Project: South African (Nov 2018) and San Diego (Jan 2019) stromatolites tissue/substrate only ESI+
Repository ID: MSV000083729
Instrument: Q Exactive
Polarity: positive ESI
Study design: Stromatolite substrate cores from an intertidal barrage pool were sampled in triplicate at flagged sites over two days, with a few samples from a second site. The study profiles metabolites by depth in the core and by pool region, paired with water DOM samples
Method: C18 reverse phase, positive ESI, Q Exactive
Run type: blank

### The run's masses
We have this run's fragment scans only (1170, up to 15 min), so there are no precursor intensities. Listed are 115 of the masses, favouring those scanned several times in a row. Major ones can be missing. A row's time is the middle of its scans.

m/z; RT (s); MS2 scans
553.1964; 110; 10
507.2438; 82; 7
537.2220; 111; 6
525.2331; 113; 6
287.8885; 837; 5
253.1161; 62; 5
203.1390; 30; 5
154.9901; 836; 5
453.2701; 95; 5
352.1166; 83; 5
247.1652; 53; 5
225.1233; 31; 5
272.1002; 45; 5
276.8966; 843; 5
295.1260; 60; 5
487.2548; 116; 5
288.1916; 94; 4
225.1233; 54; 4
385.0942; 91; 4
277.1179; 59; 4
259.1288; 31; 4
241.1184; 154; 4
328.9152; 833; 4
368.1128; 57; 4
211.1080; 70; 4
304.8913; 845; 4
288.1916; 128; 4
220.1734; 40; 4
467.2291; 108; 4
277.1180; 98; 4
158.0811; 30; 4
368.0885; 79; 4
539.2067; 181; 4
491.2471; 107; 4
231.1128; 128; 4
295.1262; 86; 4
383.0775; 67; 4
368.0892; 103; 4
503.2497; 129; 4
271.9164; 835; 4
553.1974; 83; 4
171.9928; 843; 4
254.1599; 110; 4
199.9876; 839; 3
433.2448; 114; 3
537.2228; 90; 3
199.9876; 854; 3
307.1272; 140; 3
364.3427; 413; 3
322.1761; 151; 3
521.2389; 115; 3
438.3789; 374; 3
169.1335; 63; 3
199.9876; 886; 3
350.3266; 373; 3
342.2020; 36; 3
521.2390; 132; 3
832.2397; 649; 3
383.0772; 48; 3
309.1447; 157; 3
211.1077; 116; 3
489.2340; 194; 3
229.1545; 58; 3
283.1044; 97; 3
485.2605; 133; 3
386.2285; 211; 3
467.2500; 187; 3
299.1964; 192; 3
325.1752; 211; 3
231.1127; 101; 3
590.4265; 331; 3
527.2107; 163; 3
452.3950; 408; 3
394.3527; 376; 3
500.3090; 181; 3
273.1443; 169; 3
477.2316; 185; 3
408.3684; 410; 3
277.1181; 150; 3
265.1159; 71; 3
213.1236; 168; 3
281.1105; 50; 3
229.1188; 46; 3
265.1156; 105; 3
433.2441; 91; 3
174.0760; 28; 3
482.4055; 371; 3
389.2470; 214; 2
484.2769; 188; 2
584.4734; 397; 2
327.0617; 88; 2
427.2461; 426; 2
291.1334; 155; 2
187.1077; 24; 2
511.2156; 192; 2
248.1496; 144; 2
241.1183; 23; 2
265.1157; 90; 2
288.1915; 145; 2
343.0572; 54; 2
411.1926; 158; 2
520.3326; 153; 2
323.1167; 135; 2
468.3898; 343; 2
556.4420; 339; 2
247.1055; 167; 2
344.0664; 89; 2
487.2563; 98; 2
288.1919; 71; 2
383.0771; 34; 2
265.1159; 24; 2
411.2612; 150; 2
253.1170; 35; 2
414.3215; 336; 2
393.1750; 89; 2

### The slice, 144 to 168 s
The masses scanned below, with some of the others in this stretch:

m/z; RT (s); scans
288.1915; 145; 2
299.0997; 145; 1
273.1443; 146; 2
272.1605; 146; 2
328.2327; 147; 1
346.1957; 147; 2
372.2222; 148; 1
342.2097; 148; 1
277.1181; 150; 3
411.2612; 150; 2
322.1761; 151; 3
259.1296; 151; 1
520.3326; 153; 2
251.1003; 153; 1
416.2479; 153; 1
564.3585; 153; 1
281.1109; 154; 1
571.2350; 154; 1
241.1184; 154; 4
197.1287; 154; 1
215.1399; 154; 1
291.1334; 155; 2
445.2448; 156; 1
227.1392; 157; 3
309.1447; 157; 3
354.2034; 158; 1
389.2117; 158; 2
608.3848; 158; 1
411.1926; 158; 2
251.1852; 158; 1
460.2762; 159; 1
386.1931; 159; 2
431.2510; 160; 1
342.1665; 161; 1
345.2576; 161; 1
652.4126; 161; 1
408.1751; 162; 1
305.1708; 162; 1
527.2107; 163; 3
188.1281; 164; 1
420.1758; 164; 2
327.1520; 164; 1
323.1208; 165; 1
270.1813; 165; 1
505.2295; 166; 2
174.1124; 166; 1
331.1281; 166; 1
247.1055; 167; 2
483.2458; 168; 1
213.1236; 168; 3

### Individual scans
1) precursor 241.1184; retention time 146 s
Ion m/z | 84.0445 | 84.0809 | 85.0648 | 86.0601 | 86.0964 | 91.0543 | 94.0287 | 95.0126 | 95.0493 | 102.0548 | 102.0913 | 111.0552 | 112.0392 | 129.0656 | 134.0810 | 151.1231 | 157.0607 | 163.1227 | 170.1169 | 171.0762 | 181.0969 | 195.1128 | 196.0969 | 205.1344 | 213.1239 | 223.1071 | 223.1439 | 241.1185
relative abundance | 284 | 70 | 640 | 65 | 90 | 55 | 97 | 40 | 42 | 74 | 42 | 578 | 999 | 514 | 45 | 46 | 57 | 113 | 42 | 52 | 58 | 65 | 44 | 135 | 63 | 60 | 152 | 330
The ion is C11H17N2O4+. Confidence 1.00.
Fragment ions:
84.0445: C4H6NO+
84.0809: C5H10N+
85.0648: C5H9O+
86.0601: C4H8NO+
86.0964: C5H12N+
91.0543: C7H7+
94.0287: C5H4NO+
95.0126: C5H3O2+
95.0493: C6H7O+
102.0548: C4H8NO2+
102.0913: C5H12NO+
111.0552: C5H7N2O+
112.0392: C5H6NO2+
129.0656: C5H9N2O2+
134.0810: C5H12NO3+
151.1231: C9H15N2+
157.0607: C6H9N2O3+
163.1227: C10H15N2+
170.1169: C9H16NO2+
171.0762: C7H11N2O3+
181.0969: C9H13N2O2+
195.1128: C10H15N2O2+
196.0969: C10H14NO3+
213.1239: C10H17N2O3+
223.1071: C11H15N2O3+
241.1185: precursor

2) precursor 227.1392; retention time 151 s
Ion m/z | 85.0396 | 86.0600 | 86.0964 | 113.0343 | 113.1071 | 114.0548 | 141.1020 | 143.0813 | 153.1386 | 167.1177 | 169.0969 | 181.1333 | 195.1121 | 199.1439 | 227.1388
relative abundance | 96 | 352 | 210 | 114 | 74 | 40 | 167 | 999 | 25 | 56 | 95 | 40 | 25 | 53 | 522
The ion is C11H19N2O3+. Confidence 1.00. Class: Carboxylic acids and derivatives.
Fragment ions:
85.0396: C3H5N2O+
86.0600: C4H8NO+
86.0964: C5H12N+
113.0343: C4H5N2O2+
113.1071: C6H13N2+
114.0548: C5H8NO2+
141.1020: C7H13N2O+
143.0813: C6H11N2O2+
167.1177: C9H15N2O+
169.0969: C8H13N2O2+
181.1333: C10H17N2O+
199.1439: C10H19N2O2+
227.1388: precursor

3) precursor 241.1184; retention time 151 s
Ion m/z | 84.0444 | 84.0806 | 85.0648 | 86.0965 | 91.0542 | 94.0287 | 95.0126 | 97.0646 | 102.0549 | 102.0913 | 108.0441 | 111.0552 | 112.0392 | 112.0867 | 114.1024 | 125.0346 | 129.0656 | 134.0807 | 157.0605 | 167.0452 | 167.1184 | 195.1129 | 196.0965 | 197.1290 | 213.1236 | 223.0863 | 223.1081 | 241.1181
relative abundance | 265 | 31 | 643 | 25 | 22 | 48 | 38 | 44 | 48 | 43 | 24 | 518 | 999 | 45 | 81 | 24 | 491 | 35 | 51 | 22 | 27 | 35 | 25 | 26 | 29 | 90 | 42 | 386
The ion is C11H17N2O4+. Confidence 1.00.
Fragment ions:
84.0444: C4H6NO+
85.0648: C5H9O+
94.0287: C5H4NO+
97.0646: C6H9O+
102.0549: C4H8NO2+
102.0913: C5H12NO+
111.0552: C5H7N2O+
112.0392: C5H6NO2+
129.0656: C5H9N2O2+
157.0605: C6H9N2O3+
223.1081: C11H15N2O3+
241.1181: precursor

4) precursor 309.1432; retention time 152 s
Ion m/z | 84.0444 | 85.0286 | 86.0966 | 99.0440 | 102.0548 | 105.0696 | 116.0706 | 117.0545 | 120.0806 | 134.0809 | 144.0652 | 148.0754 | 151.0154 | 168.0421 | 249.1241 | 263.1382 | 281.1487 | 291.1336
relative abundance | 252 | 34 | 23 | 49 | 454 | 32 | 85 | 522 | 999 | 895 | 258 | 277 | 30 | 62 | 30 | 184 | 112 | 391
C15H21N2O5+; most likely C15H20N2O5 as [M+H]+. No structure assigned. Confidence 0.99. Class: Carboxylic acids and derivatives.
Fragment ions:
84.0444: C4H6NO+
99.0440: C5H7O2+
102.0548: C4H8NO2+
116.0706: C5H10NO2+
117.0545: C5H9O3+
120.0806: C8H10N+
134.0809: C5H12NO3+
144.0652: C6H10NO3+
148.0754: C9H10NO+
263.1382: C14H19N2O3+
281.1487: C14H21N2O4+
291.1336: C15H19N2O4+
Possible structures for C15H20N2O5 [M+H]+ (probability):
COC(=O)CC(O)CNC(=O)C(Cc1ccccc1)NC=O (in silico) 0.08
COC(=O)C(CCO)NC(=O)C(Cc1ccccc1)NC=O (in silico) 0.03
other 0.89

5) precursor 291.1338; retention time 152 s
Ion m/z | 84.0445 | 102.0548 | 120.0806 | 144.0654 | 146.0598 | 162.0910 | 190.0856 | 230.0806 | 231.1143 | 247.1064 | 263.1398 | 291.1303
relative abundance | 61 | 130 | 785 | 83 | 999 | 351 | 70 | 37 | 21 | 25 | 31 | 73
The ion is C15H19N2O4+. Confidence 0.96. Class: Carboxylic acids and derivatives.
Fragment ions:
84.0445: C4H6NO+
102.0548: C4H8NO2+
120.0806: C8H10N+
144.0654: C6H10NO3+
146.0598: C9H8NO+
162.0910: C10H12NO+
190.0856: C11H12NO2+
291.1303: precursor

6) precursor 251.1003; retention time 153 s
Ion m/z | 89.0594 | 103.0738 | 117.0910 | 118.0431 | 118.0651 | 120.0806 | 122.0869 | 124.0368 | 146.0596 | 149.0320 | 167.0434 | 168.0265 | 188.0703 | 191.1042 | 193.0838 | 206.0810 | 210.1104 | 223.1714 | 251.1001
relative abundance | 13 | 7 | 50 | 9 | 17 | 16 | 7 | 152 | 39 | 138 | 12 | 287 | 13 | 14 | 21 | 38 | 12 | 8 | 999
Best ion formula, uncertain: C10H16N2NaO4+. Confidence 0.83.
Fragment ions:
89.0594: C4H9O2+
117.0910: C6H13O2+
118.0651: C8H8N+
120.0806: C8H10N+
124.0368: C4H7NNaO2+
146.0596: C9H8NO+
149.0320: C5H6N2NaO2+
167.0434: C5H8N2NaO3+
168.0265: C5H7NNaO4+
193.0838: C9H14NaO3+
251.1001: precursor

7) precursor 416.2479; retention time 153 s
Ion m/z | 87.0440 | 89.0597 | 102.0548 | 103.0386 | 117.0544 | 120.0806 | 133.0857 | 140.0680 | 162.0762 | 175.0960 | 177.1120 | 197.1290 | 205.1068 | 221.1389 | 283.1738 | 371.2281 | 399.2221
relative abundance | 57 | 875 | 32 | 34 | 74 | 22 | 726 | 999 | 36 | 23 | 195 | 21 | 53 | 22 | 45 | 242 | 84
C17H38NO10+; most likely C17H34O10 as [M+NH4]+. No structure assigned. Confidence 0.89.
Fragment ions:
87.0440: C4H7O2+
89.0597: C4H9O2+
117.0544: C5H9O3+
133.0857: C6H13O3+
177.1120: C8H17O4+
205.1068: C9H17O5+
283.1738: C12H27O7+
371.2281: C16H35O9+
399.2221: C17H35O10+
Possible structures for C17H34O10 [M+NH4]+ (probability):
O=COCCOCCOCCOCCOCCOCCOCCOCCO (in silico) 0.20
other 0.80

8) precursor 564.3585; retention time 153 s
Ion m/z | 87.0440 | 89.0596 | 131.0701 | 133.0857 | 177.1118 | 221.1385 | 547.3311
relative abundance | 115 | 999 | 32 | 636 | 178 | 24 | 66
Level 2: dodecaethylene glycol | C24H50O13 | [M+NH4]+ | OCCOCCOCCOCCOCCOCCOCCOCCOCCOCCOCCOCCO. Compound class: Organooxygen compounds.
Fragment ions:
87.0440: C4H7O2+
89.0596: C4H9O2+ from *CCOCCO
131.0701: C6H11O3+
133.0857: C6H13O3+ from *CCOCCOCCO
177.1118: C8H17O4+ from *CCOCCOCCOCCO
221.1385: C10H21O5+ from *CCOCCOCCOCCOCCO
547.3311: C24H51O13+

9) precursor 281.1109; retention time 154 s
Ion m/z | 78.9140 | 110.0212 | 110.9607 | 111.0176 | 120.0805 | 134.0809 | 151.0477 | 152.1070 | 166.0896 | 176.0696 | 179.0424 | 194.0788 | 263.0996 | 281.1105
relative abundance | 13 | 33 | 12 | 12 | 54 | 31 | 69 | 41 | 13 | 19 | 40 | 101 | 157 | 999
Best ion formula, uncertain: C11H18N2NaO5+. Confidence 0.81.
Fragment ions:
110.0212: C3H5NNaO2+
120.0805: C8H10N+
134.0809: C5H12NO3+
151.0477: C5H8N2NaO2+
152.1070: C9H14NO+
176.0696: C10H10NO2+
179.0424: C6H8N2NaO3+
194.0788: C8H13NNaO3+
263.0996: C11H16N2NaO4+
281.1105: precursor

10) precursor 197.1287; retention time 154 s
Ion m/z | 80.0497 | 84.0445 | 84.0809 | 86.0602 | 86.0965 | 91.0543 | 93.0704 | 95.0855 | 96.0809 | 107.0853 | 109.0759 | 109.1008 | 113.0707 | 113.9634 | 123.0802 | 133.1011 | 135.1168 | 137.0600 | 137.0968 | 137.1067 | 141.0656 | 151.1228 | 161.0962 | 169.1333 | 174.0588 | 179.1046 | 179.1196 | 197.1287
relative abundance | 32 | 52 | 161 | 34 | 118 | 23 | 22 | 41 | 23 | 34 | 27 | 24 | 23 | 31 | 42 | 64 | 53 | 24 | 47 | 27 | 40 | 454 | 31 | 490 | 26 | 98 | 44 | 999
The ion is C10H17N2O2+. Confidence 1.00.
Fragment ions:
80.0497: C5H6N+
84.0445: C4H6NO+
84.0809: C5H10N+
86.0602: C4H8NO+
86.0965: C5H12N+
91.0543: C7H7+
93.0704: C7H9+
95.0855: C7H11+
96.0809: C6H10N+
107.0853: C8H11+
109.0759: C6H9N2+
109.1008: C8H13+
113.0707: C5H9N2O+
123.0802: C8H11O+
137.0600: C8H9O2+
137.0968: C9H13O+
137.1067: C8H13N2+
141.0656: C6H9N2O2+
151.1228: C9H15N2+
169.1333: C9H17N2O+
197.1287: precursor

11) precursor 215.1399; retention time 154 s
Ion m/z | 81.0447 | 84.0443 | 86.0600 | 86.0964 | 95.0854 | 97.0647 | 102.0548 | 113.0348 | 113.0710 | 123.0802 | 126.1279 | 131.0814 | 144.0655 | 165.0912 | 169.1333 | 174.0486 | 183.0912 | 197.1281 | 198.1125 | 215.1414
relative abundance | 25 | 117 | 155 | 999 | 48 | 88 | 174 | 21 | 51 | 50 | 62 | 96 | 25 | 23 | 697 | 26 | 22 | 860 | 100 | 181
Best ion formula, uncertain: C10H19N2O3+. Confidence 0.84.
Fragment ions:
84.0443: C4H6NO+
86.0600: C4H8NO+
86.0964: C5H12N+
95.0854: C7H11+
97.0647: C6H9O+
102.0548: C4H8NO2+
113.0710: C5H9N2O+
123.0802: C8H11O+
126.1279: C8H16N+
131.0814: C5H11N2O2+
169.1333: C9H17N2O+
197.1281: C10H17N2O2+
198.1125: C10H16NO3+
215.1414: precursor
Possible structures for C10H18N2O3 [M+H]+ (probability):
CC(C)CC1NC(=O)C(C(C)O)NC1=O 0.08
CC=C(NC(=O)C(N)CC(C)C)C(=O)O (in silico) 0.03
other 0.89

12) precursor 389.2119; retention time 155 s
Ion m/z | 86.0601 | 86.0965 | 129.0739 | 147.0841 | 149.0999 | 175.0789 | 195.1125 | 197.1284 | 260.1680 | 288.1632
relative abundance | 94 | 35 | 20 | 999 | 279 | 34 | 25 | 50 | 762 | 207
Losses from the precursor: C5H7NO3 to 260.1680. Small ions: 86.0601 C4H8NO+.

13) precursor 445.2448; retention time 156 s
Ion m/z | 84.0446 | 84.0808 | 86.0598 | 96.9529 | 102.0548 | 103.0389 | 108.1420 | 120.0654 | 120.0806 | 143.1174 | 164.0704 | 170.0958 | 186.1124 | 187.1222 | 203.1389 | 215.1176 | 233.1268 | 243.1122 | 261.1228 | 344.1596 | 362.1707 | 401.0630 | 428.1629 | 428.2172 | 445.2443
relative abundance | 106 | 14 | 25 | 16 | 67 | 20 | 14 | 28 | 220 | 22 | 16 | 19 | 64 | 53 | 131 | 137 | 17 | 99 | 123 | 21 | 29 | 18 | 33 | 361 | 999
Best ion formula, uncertain: C23H33N4O5+. Confidence 0.89.
Fragment ions:
84.0446: C4H6NO+
86.0598: C4H8NO+
102.0548: C4H8NO2+
103.0389: C4H7O3+
120.0654: C4H10NO3+
120.0806: C8H10N+
143.1174: C7H15N2O+
164.0704: C9H10NO2+
170.0958: C12H12N+
186.1124: C9H16NO3+
187.1222: C12H15N2+
203.1389: C9H19N2O3+
215.1176: C13H15N2O+
243.1122: C14H15N2O2+
261.1228: C14H17N2O3+
344.1596: C18H22N3O4+
362.1707: C18H24N3O5+
428.2172: C23H30N3O5+
445.2443: precursor

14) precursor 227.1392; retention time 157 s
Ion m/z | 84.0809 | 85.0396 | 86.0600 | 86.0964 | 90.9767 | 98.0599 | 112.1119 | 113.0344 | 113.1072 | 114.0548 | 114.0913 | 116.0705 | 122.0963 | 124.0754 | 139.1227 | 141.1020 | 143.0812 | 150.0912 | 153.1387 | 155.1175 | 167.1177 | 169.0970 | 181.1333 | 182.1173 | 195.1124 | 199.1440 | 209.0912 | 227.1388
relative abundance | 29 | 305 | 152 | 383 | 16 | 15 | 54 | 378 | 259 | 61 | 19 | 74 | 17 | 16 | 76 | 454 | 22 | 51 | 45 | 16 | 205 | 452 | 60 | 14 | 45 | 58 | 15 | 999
The ion is C11H19N2O3+. Confidence 1.00. Class: Carboxylic acids and derivatives.
Fragment ions:
84.0809: C5H10N+
85.0396: C3H5N2O+
86.0600: C4H8NO+
86.0964: C5H12N+
112.1119: C7H14N+
113.0344: C4H5N2O2+
113.1072: C6H13N2+
114.0548: C5H8NO2+
114.0913: C6H12NO+
116.0705: C5H10NO2+
139.1227: C8H15N2+
141.1020: C7H13N2O+
143.0812: C6H11N2O2+
150.0912: C9H12NO+
153.1387: C9H17N2+
167.1177: C9H15N2O+
169.0970: C8H13N2O2+
181.1333: C10H17N2O+
195.1124: C10H15N2O2+
199.1440: C10H19N2O2+
227.1388: precursor

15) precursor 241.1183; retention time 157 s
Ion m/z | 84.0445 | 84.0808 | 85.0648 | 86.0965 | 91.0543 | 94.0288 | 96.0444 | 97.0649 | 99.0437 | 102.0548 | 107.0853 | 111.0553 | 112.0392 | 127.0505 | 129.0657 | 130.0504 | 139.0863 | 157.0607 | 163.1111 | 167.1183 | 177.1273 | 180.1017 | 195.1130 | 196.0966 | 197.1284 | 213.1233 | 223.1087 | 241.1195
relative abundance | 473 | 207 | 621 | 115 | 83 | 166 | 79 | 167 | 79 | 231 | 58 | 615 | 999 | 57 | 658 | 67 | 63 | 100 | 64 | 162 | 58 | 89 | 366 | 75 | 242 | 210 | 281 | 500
The ion is C11H17N2O4+. Confidence 1.00.
Fragment ions:
84.0445: C4H6NO+
84.0808: C5H10N+
85.0648: C5H9O+
86.0965: C5H12N+
91.0543: C7H7+
94.0288: C5H4NO+
96.0444: C5H6NO+
97.0649: C6H9O+
99.0437: C5H7O2+
102.0548: C4H8NO2+
107.0853: C8H11+
111.0553: C5H7N2O+
112.0392: C5H6NO2+
127.0505: C5H7N2O2+
129.0657: C5H9N2O2+
130.0504: C5H8NO3+
139.0863: C7H11N2O+
157.0607: C6H9N2O3+
167.1183: C9H15N2O+
180.1017: C10H14NO2+
195.1130: C10H15N2O2+
196.0966: C10H14NO3+
197.1284: C10H17N2O2+
213.1233: C10H17N2O3+
241.1195: precursor

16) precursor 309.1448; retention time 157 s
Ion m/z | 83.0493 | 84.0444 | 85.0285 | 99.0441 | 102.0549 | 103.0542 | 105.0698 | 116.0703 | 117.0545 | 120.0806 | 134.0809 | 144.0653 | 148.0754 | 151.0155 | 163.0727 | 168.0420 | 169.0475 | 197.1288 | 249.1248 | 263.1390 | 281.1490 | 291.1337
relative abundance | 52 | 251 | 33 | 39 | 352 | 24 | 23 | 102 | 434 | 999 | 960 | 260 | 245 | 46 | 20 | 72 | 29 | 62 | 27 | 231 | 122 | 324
C15H21N2O5+; most likely C15H20N2O5 as [M+H]+. No structure assigned. Confidence 0.99. Class: Carboxylic acids and derivatives.
Fragment ions:
83.0493: C5H7O+
84.0444: C4H6NO+
102.0549: C4H8NO2+
116.0703: C5H10NO2+
117.0545: C5H9O3+
120.0806: C8H10N+
134.0809: C5H12NO3+
144.0653: C6H10NO3+
148.0754: C9H10NO+
197.1288: C10H17N2O2+
263.1390: C14H19N2O3+
281.1490: C14H21N2O4+
291.1337: C15H19N2O4+
Possible structures for C15H20N2O5 [M+H]+ (probability):
COC(=O)CC(O)CNC(=O)C(Cc1ccccc1)NC=O (in silico) 0.08
COC(=O)C(CCO)NC(=O)C(Cc1ccccc1)NC=O (in silico) 0.03
other 0.89

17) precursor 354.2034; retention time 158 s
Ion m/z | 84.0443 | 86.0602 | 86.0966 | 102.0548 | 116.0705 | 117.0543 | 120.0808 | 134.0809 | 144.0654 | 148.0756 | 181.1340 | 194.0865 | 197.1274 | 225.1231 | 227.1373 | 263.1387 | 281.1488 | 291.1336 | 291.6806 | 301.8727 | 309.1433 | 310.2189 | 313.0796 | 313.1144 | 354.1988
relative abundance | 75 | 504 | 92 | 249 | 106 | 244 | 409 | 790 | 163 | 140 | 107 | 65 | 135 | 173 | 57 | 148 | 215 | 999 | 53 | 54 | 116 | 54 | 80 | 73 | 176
Losses from the precursor: C3H9NO2 to 263.1387. Small ions: 144.0654 C6H10NO3+, 134.0809 C5H12NO3+, 120.0808 C8H10N+, 117.0543 C5H9O3+, 116.0705 C5H10NO2+, 102.0548 C4H8NO2+, 86.0966 C5H12N+, 86.0602 C4H8NO+, 84.0443 C4H6NO+. Commonly read as 120.0808 (phenylalanine immonium), though other structures fit.

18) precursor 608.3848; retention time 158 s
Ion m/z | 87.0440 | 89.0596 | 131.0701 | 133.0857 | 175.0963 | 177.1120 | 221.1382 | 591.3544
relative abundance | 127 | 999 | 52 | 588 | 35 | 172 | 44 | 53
[M+NH4]+ of C26H54O14. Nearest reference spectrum HO-PEG13-OH, OCCOCCOCCOCCOCCOCCOCCOCCOCCOCCOCCOCCOCCO; the fit is partial, so an isomer is as likely.
Fragment ions:
87.0440: C4H7O2+
89.0596: C4H9O2+
133.0857: C6H13O3+
177.1120: C8H17O4+
221.1382: C10H21O5+

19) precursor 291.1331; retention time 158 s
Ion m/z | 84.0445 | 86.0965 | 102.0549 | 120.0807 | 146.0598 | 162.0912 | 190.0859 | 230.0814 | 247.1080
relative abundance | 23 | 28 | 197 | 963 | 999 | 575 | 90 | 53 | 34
C15H19N2O4+; most likely C15H18N2O4 as [M+H]+. No structure assigned. Confidence 0.75. Class: Carboxylic acids and derivatives.
Fragment ions:
102.0549: C4H8NO2+
120.0807: C8H10N+
146.0598: C9H8NO+
162.0912: C10H12NO+
190.0859: C11H12NO2+
230.0814: C13H12NO3+

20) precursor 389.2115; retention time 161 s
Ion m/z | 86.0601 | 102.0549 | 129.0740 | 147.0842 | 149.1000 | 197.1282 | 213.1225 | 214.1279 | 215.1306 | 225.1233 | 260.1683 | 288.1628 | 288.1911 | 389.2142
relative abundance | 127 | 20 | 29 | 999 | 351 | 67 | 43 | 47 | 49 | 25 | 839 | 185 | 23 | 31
Losses from the precursor: C5H7NO3 to 260.1683. Small ions: 86.0601 C4H8NO+.

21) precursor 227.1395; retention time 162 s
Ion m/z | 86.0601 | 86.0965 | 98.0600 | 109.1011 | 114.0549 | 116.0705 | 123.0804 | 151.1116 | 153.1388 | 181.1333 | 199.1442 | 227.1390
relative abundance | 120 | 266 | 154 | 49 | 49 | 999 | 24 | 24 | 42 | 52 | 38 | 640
C11H19N2O3+; most likely C11H18N2O3 as [M+H]+. No structure assigned. Confidence 0.74. Class: Carboxylic acids and derivatives.
Fragment ions:
86.0601: C4H8NO+
86.0965: C5H12N+
98.0600: C5H8NO+
109.1011: C8H13+
114.0549: C5H8NO2+
116.0705: C5H10NO2+
153.1388: C9H17N2+
181.1333: C10H17N2O+
227.1390: precursor

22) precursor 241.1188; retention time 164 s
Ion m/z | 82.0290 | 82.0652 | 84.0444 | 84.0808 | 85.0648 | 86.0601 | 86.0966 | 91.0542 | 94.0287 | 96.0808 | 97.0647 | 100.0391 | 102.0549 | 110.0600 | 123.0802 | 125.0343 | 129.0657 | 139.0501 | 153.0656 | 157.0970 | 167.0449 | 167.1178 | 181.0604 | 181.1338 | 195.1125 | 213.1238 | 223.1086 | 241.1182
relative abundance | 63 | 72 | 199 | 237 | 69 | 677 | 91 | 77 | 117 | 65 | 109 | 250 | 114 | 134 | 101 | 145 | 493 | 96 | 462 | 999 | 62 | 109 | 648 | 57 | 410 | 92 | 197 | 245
The ion is C11H17N2O4+. Confidence 0.91.
Fragment ions:
82.0290: C4H4NO+
82.0652: C5H8N+
84.0444: C4H6NO+
84.0808: C5H10N+
85.0648: C5H9O+
86.0601: C4H8NO+
86.0966: C5H12N+
91.0542: C7H7+
94.0287: C5H4NO+
96.0808: C6H10N+
97.0647: C6H9O+
100.0391: C4H6NO2+
102.0549: C4H8NO2+
110.0600: C6H8NO+
123.0802: C8H11O+
125.0343: C5H5N2O2+
129.0657: C5H9N2O2+
139.0501: C6H7N2O2+
153.0656: C7H9N2O2+
157.0970: C7H13N2O2+
167.0449: C7H7N2O3+
167.1178: C9H15N2O+
181.0604: C8H9N2O3+
195.1125: C10H15N2O2+
213.1238: C10H17N2O3+
223.1086: C11H15N2O3+
241.1182: precursor

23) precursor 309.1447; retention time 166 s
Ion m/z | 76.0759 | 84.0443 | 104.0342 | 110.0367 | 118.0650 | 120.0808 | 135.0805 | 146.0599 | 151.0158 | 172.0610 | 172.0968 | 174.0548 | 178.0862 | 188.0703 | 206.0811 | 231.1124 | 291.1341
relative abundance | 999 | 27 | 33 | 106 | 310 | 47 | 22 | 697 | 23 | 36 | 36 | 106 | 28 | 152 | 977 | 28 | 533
C15H21N2O5+; most likely C15H20N2O5 as [M+H]+. No structure assigned. Confidence 0.81.
Fragment ions:
76.0759: C3H10NO+
110.0367: C6H6O2+•
118.0650: C8H8N+
120.0808: C8H10N+
146.0599: C9H8NO+
174.0548: C10H8NO2+
188.0703: C11H10NO2+
206.0811: C11H12NO3+
291.1341: C15H19N2O4+

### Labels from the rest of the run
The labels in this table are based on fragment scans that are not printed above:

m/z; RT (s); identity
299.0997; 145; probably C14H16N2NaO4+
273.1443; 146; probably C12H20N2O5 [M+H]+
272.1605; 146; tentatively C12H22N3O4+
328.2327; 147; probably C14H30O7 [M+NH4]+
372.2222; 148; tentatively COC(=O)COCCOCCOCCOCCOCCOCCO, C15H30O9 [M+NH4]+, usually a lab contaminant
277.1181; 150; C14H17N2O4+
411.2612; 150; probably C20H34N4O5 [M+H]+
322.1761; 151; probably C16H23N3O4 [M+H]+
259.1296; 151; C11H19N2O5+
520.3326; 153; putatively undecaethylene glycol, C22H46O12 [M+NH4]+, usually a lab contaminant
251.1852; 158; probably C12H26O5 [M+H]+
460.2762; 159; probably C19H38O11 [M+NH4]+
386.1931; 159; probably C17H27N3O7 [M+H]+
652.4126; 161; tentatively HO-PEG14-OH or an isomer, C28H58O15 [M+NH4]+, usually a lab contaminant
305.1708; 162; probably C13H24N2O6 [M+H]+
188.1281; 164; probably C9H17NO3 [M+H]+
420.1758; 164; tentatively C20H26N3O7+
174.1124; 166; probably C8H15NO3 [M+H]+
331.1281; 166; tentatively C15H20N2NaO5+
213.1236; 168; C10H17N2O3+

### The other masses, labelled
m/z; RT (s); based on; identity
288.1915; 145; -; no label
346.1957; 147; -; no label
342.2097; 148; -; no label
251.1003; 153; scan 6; tentatively C10H16N2NaO4+
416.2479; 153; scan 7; probably C17H34O10 [M+NH4]+
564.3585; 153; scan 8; putatively dodecaethylene glycol, C24H50O13 [M+NH4]+, usually a lab contaminant
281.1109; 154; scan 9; tentatively C11H18N2NaO5+
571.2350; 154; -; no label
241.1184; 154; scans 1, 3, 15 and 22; C11H17N2O4+
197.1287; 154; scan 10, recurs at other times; C10H17N2O2+ (perhaps background, or a peak's tail)
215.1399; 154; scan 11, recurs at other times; tentatively C10H19N2O3+ (perhaps background, or a peak's tail)
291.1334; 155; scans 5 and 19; probably C15H18N2O4 [M+H]+
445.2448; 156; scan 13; tentatively C23H33N4O5+
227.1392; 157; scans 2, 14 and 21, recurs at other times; probably C11H18N2O3 [M+H]+ (perhaps background, or a peak's tail)
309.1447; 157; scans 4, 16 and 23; probably C15H20N2O5 [M+H]+
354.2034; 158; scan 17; no label
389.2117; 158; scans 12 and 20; no label
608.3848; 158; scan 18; tentatively HO-PEG13-OH or an isomer, C26H54O14 [M+NH4]+, usually a lab contaminant
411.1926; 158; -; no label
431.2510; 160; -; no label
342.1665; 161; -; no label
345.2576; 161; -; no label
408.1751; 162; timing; probably [M+Na]+ of the molecule that gives 386.1931 (C17H27N3O7)
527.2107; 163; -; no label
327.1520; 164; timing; probably [M+Na]+ of the molecule that gives 305.1708 (C13H24N2O6)
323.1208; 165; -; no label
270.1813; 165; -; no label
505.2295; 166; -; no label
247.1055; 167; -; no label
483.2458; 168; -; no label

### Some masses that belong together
- At 159 s, 2 masses probably come from one molecule, C17H27N3O7: 386.1931 [M+H]+ and 408.1751 [M+Na]+.
- At 162 s, 2 masses probably come from one molecule, C13H24N2O6: 305.1708 [M+H]+ and 327.1520 [M+Na]+.